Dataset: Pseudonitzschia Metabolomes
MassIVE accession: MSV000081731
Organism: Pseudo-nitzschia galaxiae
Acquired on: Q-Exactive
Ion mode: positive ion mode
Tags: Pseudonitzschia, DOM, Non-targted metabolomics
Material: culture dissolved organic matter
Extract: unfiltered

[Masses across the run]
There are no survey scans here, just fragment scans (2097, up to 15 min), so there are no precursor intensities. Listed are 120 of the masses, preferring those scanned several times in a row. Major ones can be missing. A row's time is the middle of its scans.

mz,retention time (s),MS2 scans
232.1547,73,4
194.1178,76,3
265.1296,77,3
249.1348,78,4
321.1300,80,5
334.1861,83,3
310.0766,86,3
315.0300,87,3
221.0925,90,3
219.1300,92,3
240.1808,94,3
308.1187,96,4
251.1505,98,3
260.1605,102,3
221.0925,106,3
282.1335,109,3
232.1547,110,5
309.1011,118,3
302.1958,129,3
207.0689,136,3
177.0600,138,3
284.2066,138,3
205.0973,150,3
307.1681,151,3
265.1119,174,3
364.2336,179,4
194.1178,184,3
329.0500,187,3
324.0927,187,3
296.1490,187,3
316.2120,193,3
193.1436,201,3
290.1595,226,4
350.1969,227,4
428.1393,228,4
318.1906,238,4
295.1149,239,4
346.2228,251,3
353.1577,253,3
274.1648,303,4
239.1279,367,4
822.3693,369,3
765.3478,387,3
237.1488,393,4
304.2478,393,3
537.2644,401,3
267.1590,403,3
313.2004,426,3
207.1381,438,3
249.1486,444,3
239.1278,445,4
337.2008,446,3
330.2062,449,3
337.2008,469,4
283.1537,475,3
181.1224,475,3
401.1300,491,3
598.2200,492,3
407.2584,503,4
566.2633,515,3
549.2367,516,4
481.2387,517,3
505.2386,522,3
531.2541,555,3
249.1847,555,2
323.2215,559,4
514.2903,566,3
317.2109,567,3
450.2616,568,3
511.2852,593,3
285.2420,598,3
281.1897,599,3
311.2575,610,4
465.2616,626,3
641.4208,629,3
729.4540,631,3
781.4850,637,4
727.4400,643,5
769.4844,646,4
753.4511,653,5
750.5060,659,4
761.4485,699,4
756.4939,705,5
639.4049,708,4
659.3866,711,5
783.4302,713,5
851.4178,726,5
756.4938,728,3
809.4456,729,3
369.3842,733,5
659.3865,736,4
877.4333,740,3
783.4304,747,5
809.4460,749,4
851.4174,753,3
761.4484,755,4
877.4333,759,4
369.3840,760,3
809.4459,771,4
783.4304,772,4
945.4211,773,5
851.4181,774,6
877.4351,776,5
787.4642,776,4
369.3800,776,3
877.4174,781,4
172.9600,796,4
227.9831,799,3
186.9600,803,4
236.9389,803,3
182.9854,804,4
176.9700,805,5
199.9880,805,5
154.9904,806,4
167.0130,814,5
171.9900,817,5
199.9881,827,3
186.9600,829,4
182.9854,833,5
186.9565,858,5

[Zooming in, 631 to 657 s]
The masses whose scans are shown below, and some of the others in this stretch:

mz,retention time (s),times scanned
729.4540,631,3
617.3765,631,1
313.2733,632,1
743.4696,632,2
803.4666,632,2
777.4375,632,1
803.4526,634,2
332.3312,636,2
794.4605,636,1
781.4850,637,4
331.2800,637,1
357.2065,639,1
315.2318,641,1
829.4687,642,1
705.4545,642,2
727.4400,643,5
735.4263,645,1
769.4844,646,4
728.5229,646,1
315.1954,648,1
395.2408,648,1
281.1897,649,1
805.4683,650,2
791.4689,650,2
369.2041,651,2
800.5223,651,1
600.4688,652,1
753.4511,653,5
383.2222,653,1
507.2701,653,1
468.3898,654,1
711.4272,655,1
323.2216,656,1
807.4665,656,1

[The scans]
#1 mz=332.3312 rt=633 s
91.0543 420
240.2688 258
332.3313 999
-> [M]+ of C23H42N: Benzyl-dimethyl-tetradecylammonium, CCCCCCCCCCCCCC[N+](C)(C)Cc1ccccc1, or an isomer much like it. Likely class: Benzene and substituted derivatives.
Peak assignments: 91.0543 = C7H7+; 240.2688 = C16H34N+; 332.3313 = C23H42N+ precursor

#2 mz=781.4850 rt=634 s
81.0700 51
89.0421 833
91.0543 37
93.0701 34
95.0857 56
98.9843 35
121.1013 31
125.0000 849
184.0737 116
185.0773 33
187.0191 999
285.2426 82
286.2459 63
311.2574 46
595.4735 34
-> Low-mass fragments fit 95.0857 C7H11+, 81.0700 C6H9+. No confident formula. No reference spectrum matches.

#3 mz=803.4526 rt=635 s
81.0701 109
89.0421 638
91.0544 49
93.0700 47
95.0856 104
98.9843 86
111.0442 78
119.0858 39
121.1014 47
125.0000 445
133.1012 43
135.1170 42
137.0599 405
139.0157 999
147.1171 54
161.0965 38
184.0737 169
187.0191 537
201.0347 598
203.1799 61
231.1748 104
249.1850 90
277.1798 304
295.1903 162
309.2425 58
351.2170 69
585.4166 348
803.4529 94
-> Low-mass fragments fit 147.1171 C11H15+, 137.0599 C8H9O2+, 111.0442 C6H7O2+, 95.0856 C7H11+, 81.0701 C6H9+. No confident formula. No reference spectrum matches.

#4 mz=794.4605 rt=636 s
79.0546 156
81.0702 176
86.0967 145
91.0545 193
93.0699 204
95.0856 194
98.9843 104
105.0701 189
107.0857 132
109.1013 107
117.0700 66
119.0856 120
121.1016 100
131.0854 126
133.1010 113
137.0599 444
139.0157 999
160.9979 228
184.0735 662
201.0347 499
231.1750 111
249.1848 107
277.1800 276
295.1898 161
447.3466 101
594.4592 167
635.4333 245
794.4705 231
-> A weak lead: PS 36:7;O, C42H68NO11P, [M+H]+.
Peak assignments: 79.0546 = C6H7+; 81.0702 = C6H9+; 86.0967 = C5H12N+; 91.0545 = C7H7+; 93.0699 = C7H9+; 95.0856 = C7H11+; 98.9843 = H4O4P+; 105.0701 = C8H9+; 107.0857 = C8H11+; 109.1013 = C8H13+; 117.0700 = C9H9+; 119.0856 = C9H11+; 121.1016 = C9H13+; 131.0854 = C10H11+; 133.1010 = C10H13+; 137.0599 = C8H9O2+; 139.0157 = C3H8O4P+; 184.0735 = C5H15NO4P+; 231.1750 = C16H23O+; 249.1848 = C16H25O2+; 277.1800 = C17H25O3+; 295.1898 = C17H27O4+; 447.3466 = C28H47O4+; 635.4333 = C40H59O6+; 794.4705 = C42H69NO11P+ precursor

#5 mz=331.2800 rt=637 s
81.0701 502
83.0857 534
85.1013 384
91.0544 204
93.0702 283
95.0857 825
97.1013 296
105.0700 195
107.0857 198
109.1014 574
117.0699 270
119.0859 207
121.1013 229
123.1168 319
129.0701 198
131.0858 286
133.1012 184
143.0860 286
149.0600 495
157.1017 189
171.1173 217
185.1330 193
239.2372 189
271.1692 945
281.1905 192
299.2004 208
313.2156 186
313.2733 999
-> Low-mass fragments fit 131.0858 C10H11+, 129.0701 C10H9+, 123.1168 C9H15+, 121.1013 C9H13+, 119.0859 C9H11+, 117.0699 C9H9+, 109.1014 C8H13+, 107.0857 C8H11+, 105.0700 C8H9+, 97.1013 C7H13+, 95.0857 C7H11+, 93.0702 C7H9+, 91.0544 C7H7+, 85.1013 C6H13+, 83.0857 C6H11+, 81.0701 C6H9+. Often a marker: 91.0544 (benzyl or tropylium); isomers are possible. No confident formula. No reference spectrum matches.

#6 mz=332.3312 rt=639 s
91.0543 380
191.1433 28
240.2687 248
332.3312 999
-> Ion formula C23H42N+; adduct and structure open. Likely class: Benzene and substituted derivatives.
Peak assignments: 91.0543 = C7H7+; 240.2687 = C16H34N+; 332.3312 = C23H42N+ precursor

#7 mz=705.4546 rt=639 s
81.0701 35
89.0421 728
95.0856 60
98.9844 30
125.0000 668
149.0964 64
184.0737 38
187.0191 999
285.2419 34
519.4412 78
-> Low-mass fragments fit 149.0964 C10H13O+, 95.0856 C7H11+. No confident formula. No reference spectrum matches.

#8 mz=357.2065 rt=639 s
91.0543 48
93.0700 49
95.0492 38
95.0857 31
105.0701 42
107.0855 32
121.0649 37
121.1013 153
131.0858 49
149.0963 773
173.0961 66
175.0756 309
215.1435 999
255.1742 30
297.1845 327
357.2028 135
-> Ion formula C22H29O4+; adduct and structure open. Likely class: Prenol lipids.
Peak assignments: 91.0543 = C7H7+; 93.0700 = C7H9+; 105.0701 = C8H9+; 121.1013 = C9H13+; 131.0858 = C10H11+; 149.0963 = C10H13O+; 173.0961 = C12H13O+; 175.0756 = C11H11O2+; 215.1435 = C15H19O+; 297.1845 = C20H25O2+; 357.2028 = C22H29O4+ precursor

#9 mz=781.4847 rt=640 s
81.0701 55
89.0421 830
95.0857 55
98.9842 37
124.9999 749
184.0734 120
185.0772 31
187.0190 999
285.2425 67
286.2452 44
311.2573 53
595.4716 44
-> Low-mass fragments fit 95.0857 C7H11+, 81.0701 C6H9+. No confident formula. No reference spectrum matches.

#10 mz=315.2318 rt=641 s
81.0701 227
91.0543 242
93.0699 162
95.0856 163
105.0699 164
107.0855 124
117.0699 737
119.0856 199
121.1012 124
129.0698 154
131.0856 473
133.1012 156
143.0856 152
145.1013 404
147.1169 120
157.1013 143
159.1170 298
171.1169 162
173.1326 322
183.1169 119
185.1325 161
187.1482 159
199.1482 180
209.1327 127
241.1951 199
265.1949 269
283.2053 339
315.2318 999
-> A weak lead: FA 20:5;O methyl ester, C21H32O3, [M+H-H2O]+.
Peak assignments: 81.0701 = C6H9+; 91.0543 = C7H7+; 93.0699 = C7H9+; 95.0856 = C7H11+; 105.0699 = C8H9+; 107.0855 = C8H11+; 117.0699 = C9H9+; 119.0856 = C9H11+; 121.1012 = C9H13+; 129.0698 = C10H9+; 131.0856 = C10H11+; 133.1012 = C10H13+; 143.0856 = C11H11+; 145.1013 = C11H13+; 147.1169 = C11H15+; 157.1013 = C12H13+; 159.1170 = C12H15+; 171.1169 = C13H15+; 173.1326 = C13H17+; 183.1169 = C14H15+; 185.1325 = C14H17+; 187.1482 = C14H19+; 199.1482 = C15H19+; 241.1951 = C18H25+; 265.1949 = C20H25+; 283.2053 = C20H27O+; 315.2318 = C21H31O2+ precursor

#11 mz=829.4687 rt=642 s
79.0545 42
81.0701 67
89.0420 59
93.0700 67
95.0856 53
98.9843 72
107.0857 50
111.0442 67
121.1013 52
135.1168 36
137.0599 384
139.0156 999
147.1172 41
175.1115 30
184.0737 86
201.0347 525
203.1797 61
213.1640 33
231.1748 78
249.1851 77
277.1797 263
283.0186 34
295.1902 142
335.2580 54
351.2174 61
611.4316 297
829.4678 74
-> Low-mass fragments fit 137.0599 C8H9O2+, 121.1013 C9H13+, 111.0442 C6H7O2+, 107.0857 C8H11+, 95.0856 C7H11+, 93.0700 C7H9+, 81.0701 C6H9+. No confident formula. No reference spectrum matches.

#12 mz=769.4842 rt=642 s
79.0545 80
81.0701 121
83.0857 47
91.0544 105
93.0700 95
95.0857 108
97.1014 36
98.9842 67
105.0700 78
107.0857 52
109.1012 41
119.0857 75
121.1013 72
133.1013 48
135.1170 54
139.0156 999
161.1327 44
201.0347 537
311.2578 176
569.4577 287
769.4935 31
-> Low-mass fragments fit 135.1170 C10H15+, 121.1013 C9H13+, 119.0857 C9H11+, 107.0857 C8H11+, 105.0700 C8H9+, 95.0857 C7H11+, 93.0700 C7H9+, 91.0544 C7H7+, 81.0701 C6H9+, 79.0545 C6H7+. No confident formula. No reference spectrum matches.

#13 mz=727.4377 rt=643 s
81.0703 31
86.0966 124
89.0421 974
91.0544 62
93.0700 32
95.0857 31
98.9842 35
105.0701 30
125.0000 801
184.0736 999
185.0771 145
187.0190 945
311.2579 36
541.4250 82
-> Low-mass fragments fit 91.0544 C7H7+, 86.0966 C5H12N+. No confident formula. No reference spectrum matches.

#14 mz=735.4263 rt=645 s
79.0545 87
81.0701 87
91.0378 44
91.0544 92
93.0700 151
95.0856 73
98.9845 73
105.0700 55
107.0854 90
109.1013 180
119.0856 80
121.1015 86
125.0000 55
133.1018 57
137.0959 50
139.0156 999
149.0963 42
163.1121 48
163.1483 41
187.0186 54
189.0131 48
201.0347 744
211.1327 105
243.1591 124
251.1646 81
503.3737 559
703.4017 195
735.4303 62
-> Losses from the precursor: CH4O to 703.4017. Low-mass fragments fit 133.1018 C10H13+, 121.1015 C9H13+, 119.0856 C9H11+, 109.1013 C8H13+, 107.0854 C8H11+, 105.0700 C8H9+, 95.0856 C7H11+, 93.0700 C7H9+, 91.0544 C7H7+, 81.0701 C6H9+, 79.0545 C6H7+. No confident formula. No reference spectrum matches.

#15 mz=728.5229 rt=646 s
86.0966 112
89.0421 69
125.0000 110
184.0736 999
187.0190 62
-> phosphatidylcholine; PC 32:3; C40H74NO8P; [M+H]+.
Peak assignments: 86.0966 = C5H12N+; 125.0000 = C2H6O4P+; 184.0736 = C5H15NO4P+

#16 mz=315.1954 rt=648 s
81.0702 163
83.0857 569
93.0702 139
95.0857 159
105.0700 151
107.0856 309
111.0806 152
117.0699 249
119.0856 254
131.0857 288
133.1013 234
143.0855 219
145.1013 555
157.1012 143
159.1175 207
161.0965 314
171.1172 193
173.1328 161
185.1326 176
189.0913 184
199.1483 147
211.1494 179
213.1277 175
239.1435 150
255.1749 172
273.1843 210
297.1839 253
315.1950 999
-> Ion formula C20H27O3+; adduct and structure open.
Peak assignments: 81.0702 = C6H9+; 83.0857 = C6H11+; 93.0702 = C7H9+; 95.0857 = C7H11+; 105.0700 = C8H9+; 107.0856 = C8H11+; 111.0806 = C7H11O+; 117.0699 = C9H9+; 119.0856 = C9H11+; 131.0857 = C10H11+; 133.1013 = C10H13+; 143.0855 = C11H11+; 145.1013 = C11H13+; 157.1012 = C12H13+; 159.1175 = C12H15+; 161.0965 = C11H13O+; 171.1172 = C13H15+; 173.1328 = C13H17+; 185.1326 = C14H17+; 189.0913 = C12H13O2+; 199.1483 = C15H19+; 213.1277 = C15H17O+; 239.1435 = C17H19O+; 255.1749 = C18H23O+; 273.1843 = C18H25O2+; 315.1950 = C20H27O3+ precursor

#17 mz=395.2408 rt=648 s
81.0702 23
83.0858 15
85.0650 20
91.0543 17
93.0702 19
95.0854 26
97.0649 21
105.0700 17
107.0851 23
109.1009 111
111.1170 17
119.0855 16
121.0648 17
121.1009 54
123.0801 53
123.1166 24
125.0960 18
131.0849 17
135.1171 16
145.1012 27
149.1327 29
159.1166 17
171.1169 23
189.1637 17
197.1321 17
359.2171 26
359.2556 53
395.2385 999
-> Low-mass fragments fit 171.1169 C13H15+, 159.1166 C12H15+, 149.1327 C11H17+, 145.1012 C11H13+, 135.1171 C10H15+, 125.0960 C8H13O+, 123.1166 C9H15+, 123.0801 C8H11O+, 121.1009 C9H13+, 121.0648 C8H9O+, 119.0855 C9H11+, 111.1170 C8H15+, 109.1009 C8H13+, 107.0851 C8H11+, 105.0700 C8H9+, 97.0649 C6H9O+, 95.0854 C7H11+, 93.0702 C7H9+, 91.0543 C7H7+, 85.0650 C5H9O+, 83.0858 C6H11+, 81.0702 C6H9+. Often a marker: 91.0543 (benzyl or tropylium); isomers are possible. No confident formula. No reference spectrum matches.

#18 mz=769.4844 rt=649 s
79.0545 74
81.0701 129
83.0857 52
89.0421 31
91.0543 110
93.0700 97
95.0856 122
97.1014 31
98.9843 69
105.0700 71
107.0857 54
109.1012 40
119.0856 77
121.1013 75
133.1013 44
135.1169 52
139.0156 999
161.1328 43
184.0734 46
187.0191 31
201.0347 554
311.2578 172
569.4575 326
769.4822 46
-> Low-mass fragments fit 135.1169 C10H15+, 121.1013 C9H13+, 119.0856 C9H11+, 107.0857 C8H11+, 105.0700 C8H9+, 95.0856 C7H11+, 93.0700 C7H9+, 91.0543 C7H7+, 83.0857 C6H11+, 81.0701 C6H9+, 79.0545 C6H7+. No confident formula. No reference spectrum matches.

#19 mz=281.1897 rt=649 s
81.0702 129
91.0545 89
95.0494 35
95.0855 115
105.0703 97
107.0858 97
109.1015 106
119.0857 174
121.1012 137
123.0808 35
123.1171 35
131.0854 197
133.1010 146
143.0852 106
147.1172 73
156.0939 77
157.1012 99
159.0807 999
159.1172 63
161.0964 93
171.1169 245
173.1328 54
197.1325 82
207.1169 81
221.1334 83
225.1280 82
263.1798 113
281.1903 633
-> Ion formula C20H25O+; adduct and structure open.
Peak assignments: 81.0702 = C6H9+; 91.0545 = C7H7+; 95.0855 = C7H11+; 105.0703 = C8H9+; 107.0858 = C8H11+; 109.1015 = C8H13+; 119.0857 = C9H11+; 121.1012 = C9H13+; 131.0854 = C10H11+; 133.1010 = C10H13+; 143.0852 = C11H11+; 147.1172 = C11H15+; 157.1012 = C12H13+; 159.0807 = C11H11O+; 159.1172 = C12H15+; 161.0964 = C11H13O+; 171.1169 = C13H15+; 173.1328 = C13H17+; 197.1325 = C15H17+; 207.1169 = C16H15+; 221.1334 = C17H17+; 225.1280 = C16H17O+; 263.1798 = C20H23+; 281.1903 = C20H25O+ precursor

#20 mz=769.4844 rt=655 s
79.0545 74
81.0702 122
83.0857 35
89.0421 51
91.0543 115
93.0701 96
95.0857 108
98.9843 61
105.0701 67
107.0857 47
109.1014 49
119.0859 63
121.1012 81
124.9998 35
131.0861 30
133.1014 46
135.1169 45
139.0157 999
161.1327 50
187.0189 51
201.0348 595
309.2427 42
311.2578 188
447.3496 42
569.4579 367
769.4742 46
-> Low-mass fragments fit 161.1327 C12H17+, 121.1012 C9H13+, 119.0859 C9H11+, 105.0701 C8H9+, 95.0857 C7H11+, 93.0701 C7H9+, 91.0543 C7H7+, 81.0702 C6H9+, 79.0545 C6H7+. No confident formula. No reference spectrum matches.

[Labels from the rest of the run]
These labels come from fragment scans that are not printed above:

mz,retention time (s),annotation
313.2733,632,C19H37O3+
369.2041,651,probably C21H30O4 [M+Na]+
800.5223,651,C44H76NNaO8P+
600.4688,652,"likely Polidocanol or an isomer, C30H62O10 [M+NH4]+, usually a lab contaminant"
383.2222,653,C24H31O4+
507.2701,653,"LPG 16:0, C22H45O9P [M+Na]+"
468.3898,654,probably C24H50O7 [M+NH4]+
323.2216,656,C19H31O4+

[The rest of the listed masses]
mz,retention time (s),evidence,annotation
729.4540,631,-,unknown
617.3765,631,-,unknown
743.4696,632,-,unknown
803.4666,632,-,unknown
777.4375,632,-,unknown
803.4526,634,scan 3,unknown
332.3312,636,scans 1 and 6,"Benzyl-dimethyl-tetradecylammonium or an isomer, C23H42N [M]+, usually a lab contaminant"
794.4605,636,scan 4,"tentatively PS 36:7;O, C42H68NO11P [M+H]+"
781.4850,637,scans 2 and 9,unknown
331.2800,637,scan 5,unknown
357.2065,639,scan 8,C22H29O4+
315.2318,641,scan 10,"tentatively FA 20:5;O methyl ester, C21H32O3 [M+H-H2O]+"
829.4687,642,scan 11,unknown
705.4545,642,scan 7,unknown
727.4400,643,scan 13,unknown
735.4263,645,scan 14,unknown
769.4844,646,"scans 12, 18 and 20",unknown
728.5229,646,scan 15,"PC 32:3, C40H74NO8P [M+H]+"
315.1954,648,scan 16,C20H27O3+
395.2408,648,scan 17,unknown
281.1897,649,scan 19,C20H25O+
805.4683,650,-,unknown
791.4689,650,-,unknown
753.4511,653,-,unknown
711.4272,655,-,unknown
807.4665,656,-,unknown